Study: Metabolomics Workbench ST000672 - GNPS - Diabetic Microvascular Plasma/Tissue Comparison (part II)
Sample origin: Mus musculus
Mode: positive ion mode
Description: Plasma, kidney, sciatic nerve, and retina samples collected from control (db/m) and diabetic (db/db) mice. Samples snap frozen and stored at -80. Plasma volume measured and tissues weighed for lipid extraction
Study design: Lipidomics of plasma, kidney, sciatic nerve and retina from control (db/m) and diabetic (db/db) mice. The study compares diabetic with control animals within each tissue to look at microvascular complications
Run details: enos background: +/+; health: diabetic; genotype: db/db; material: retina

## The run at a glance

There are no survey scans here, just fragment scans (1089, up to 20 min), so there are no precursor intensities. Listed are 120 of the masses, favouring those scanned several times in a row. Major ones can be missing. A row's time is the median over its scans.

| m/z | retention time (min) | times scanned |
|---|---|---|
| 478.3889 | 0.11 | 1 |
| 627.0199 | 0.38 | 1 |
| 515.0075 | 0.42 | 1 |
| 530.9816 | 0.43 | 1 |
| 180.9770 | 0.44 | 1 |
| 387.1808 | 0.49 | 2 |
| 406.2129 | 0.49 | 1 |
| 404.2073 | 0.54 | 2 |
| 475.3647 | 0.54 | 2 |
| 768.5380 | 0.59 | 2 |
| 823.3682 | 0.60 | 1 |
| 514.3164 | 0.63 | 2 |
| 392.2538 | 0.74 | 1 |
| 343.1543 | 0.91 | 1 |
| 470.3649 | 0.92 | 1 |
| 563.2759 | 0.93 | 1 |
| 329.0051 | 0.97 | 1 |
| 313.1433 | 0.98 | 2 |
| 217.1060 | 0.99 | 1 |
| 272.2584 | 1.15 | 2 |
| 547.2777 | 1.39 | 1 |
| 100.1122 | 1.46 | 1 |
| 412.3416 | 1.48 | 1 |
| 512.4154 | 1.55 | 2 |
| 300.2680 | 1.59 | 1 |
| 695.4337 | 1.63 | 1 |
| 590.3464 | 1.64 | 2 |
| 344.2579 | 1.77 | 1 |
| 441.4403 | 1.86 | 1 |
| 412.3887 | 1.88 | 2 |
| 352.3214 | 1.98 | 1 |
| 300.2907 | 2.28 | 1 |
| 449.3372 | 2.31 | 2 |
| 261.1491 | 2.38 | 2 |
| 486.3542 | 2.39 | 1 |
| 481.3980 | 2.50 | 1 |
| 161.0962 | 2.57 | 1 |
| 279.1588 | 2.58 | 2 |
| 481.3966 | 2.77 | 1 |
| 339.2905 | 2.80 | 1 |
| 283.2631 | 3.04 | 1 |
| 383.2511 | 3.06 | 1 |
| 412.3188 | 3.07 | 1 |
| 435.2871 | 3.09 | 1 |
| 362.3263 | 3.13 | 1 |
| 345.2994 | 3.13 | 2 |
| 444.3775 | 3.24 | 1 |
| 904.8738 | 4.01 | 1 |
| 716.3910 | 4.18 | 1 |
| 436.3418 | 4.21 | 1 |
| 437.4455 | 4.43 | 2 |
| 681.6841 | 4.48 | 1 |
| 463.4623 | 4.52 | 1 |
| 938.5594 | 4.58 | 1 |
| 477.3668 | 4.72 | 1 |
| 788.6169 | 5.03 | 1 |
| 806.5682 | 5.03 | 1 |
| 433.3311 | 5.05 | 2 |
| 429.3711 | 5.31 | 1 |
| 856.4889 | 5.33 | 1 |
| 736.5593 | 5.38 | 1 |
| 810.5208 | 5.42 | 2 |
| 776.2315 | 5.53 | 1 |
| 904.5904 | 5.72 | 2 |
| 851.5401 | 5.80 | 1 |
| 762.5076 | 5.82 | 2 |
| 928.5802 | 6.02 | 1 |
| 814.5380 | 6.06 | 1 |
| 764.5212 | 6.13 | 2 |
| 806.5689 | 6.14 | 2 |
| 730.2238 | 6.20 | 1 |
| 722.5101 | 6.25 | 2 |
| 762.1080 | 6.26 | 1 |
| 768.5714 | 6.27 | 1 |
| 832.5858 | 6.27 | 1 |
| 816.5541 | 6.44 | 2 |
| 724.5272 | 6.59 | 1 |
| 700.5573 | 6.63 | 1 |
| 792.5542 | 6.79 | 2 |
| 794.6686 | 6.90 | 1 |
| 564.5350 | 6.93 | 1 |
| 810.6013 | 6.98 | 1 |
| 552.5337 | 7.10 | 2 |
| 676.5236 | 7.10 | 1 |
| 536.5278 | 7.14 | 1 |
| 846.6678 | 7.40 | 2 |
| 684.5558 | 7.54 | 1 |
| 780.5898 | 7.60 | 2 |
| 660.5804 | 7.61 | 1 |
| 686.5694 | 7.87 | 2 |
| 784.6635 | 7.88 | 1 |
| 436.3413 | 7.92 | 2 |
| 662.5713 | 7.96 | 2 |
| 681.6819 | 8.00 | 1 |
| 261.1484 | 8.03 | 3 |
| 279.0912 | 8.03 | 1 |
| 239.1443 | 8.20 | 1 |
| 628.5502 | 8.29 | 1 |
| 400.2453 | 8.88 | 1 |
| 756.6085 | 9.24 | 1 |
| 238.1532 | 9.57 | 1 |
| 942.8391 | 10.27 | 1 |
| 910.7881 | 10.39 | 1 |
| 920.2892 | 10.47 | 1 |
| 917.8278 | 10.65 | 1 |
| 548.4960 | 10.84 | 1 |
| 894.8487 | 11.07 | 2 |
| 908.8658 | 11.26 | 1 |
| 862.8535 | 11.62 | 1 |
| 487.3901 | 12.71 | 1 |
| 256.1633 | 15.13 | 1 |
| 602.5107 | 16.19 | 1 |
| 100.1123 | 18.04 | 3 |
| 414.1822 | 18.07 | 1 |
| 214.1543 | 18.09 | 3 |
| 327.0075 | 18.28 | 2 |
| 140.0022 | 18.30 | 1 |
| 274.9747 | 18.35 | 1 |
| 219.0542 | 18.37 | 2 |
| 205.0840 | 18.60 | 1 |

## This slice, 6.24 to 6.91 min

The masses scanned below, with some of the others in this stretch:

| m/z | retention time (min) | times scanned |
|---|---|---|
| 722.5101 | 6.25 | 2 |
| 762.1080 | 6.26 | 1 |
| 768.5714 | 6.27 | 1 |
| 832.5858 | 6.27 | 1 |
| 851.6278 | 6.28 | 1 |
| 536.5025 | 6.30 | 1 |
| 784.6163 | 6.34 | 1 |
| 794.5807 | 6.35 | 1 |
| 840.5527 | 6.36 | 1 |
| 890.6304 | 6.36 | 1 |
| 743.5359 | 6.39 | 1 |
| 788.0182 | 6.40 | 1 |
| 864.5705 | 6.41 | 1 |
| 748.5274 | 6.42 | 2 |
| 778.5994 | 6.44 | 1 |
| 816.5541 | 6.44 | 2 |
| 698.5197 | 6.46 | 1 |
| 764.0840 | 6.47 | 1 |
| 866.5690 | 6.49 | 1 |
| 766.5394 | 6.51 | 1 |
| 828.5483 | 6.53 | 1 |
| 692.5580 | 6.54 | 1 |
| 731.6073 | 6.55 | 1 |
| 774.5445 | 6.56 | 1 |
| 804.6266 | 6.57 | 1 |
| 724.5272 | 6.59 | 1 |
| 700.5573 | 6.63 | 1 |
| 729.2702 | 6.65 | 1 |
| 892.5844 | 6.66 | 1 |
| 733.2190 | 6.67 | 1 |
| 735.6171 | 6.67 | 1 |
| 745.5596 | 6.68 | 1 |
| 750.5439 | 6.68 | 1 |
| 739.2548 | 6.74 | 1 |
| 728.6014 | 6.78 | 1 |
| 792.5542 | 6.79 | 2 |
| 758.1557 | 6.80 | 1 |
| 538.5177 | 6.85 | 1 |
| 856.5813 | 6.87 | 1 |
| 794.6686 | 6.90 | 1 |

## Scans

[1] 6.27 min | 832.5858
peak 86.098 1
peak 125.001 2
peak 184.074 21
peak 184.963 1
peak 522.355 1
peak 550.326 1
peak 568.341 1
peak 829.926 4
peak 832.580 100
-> Level 3: PC 40:7 | C48H82NO8P | [M+H]+.
Fragment ions:
- 832.580: C48H83NO8P+ (precursor)
- 184.074: C5H15NO4P+
- 125.001: C2H6O4P+

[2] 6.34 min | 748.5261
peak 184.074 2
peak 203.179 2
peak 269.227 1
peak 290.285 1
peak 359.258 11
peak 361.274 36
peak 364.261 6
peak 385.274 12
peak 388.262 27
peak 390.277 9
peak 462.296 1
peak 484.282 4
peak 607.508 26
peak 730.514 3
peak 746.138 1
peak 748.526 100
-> A weak lead: PE O-38:7, C43H74NO7P, [M+H]+.
Fragment ions:
- 748.526: C43H75NO7P+ (precursor)
- 730.514: C43H73NO6P+
- 484.282: C25H43NO6P+
- 390.277: C20H41NO4P+
- 364.261: C18H39NO4P+
- 361.274: C23H37O3+
- 359.258: C23H35O3+
- 203.179: C15H23+
- 184.074: C5H15NO4P+

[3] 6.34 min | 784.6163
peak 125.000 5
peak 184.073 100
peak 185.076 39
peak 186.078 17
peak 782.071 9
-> Ion formula C45H87NO7P+; adduct and structure open. A better scan would help confirm this.
Fragment ions:
- 184.073: C5H15NO4P+
- 125.000: C2H6O4P+

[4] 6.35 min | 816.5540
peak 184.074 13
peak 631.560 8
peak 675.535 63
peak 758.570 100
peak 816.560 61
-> Best ion formula, uncertain: C47H79NO8P+.

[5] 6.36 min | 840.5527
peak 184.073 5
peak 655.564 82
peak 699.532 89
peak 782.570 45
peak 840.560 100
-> Formula only (level 4): ion C49H79NO8P+; adduct uncertain.
Fragment ions:
- 840.560: C49H79NO8P+ (precursor)
- 655.564: C43H75O4+
- 184.073: C5H15NO4P+

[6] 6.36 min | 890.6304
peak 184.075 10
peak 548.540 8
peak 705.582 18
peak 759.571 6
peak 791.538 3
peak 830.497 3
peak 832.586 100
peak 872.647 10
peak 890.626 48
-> Best ion formula, uncertain: C48H90NO11S+. The selected precursor is its M+2 isotope peak.

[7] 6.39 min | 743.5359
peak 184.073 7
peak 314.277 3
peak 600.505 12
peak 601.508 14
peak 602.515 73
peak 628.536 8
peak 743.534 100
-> Formula candidates: C47H71N2O5+, score 0.08.

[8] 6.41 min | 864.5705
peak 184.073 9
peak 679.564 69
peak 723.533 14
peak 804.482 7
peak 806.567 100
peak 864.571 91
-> PS 42:6, C48H82NO10P, [M+H]+; phosphatidylserine by its class-specific fragments.
Fragment ions:
- 864.571: C48H83NO10P+ (precursor)
- 806.567: C46H81NO8P+
- 723.533: C42H76O7P+

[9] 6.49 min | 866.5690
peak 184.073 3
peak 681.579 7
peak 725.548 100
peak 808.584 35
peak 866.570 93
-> Ion formula C51H81NO8P+; adduct and structure open.

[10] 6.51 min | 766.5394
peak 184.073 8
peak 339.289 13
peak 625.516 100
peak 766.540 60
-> Ion formula C43H77NO8P+; adduct and structure open.

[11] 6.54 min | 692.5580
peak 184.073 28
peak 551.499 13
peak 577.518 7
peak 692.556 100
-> [M+H]+ of PC O-30:0, C38H78NO7P.
Fragment ions:
- 692.556: C38H79NO7P+ (precursor)
- 577.518: C37H69O4+
- 184.073: C5H15NO4P+

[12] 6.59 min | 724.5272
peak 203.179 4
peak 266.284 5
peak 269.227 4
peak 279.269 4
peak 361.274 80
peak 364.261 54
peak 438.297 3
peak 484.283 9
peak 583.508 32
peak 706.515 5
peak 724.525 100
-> A weak lead: PE O-36:5, C41H74NO7P, [M+H]+.
Fragment ions:
- 724.525: C41H75NO7P+ (precursor)
- 706.515: C41H73NO6P+
- 583.508: C39H67O3+
- 484.283: C25H43NO6P+
- 364.261: C18H39NO4P+
- 361.274: C23H37O3+
- 279.269: C19H35O+
- 269.227: C20H29+
- 266.284: C18H36N+
- 203.179: C15H23+

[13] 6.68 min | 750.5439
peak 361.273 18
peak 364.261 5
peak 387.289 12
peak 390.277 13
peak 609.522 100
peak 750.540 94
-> Ion formula C43H77NO7P+; adduct and structure open.

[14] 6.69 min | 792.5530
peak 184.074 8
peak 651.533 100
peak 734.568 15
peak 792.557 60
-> Ion formula C45H79NO8P+; adduct and structure open.

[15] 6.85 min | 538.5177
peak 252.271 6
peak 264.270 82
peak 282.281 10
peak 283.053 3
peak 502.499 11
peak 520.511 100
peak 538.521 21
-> ceramide; Cer 18:1;O2/16:0; C34H67NO3; [M+H]+.
Fragment ions:
- 538.521: C34H68NO3+ (precursor)
- 520.511: C34H66NO2+
- 502.499: C34H64NO+
- 282.281: C18H36NO+
- 264.270: C18H34N+

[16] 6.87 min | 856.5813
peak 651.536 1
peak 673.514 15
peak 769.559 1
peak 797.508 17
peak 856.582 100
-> C48H84NNaO8P+; most likely C48H84NO8P as [M+Na]+. No structure assigned.
Fragment ions:
- 856.582: C48H84NNaO8P+ (precursor)
- 797.508: C45H75NaO8P+

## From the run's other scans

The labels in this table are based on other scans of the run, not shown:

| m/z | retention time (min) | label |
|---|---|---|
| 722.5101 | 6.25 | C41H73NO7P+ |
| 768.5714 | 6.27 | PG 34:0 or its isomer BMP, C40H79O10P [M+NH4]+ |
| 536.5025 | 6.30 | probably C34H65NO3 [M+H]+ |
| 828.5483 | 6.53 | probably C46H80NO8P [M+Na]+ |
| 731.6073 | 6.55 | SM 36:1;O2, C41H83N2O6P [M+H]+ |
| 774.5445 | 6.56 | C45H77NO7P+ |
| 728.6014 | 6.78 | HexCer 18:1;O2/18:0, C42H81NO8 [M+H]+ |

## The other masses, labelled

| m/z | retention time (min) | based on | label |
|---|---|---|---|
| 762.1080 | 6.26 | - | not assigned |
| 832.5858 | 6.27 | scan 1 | PC 40:7, C48H82NO8P [M+H]+ |
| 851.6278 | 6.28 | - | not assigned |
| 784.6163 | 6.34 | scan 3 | probably C45H87NO7P+ |
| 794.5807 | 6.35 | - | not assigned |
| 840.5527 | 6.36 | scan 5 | C49H79NO8P+ |
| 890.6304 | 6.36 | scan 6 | perhaps an isotope peak of C48H90NO11S+ |
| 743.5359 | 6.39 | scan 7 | not assigned |
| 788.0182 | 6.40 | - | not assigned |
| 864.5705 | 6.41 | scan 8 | PS 42:6, C48H82NO10P [M+H]+ |
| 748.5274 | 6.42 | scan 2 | tentatively PE O-38:7, C43H74NO7P [M+H]+ |
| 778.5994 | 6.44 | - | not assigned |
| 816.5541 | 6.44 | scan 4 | tentatively C47H79NO8P+ |
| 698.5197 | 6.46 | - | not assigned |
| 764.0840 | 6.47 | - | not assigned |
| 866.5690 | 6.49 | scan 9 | probably C51H81NO8P+ |
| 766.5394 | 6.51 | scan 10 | probably C43H77NO8P+ |
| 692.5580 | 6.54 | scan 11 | PC O-30:0, C38H78NO7P [M+H]+ |
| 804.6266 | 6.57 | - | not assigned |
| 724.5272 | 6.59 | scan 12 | tentatively PE O-36:5, C41H74NO7P [M+H]+ |
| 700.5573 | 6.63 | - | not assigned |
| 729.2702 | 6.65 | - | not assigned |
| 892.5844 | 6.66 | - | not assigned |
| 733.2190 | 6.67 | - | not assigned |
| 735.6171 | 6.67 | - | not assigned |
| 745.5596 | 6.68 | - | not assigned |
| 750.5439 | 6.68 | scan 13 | probably C43H77NO7P+ |
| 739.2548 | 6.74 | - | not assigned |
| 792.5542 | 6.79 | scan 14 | probably C45H79NO8P+ |
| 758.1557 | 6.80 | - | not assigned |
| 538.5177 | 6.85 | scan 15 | Cer 18:1;O2/16:0, C34H67NO3 [M+H]+ |
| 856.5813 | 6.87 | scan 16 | probably C48H84NO8P [M+Na]+ |
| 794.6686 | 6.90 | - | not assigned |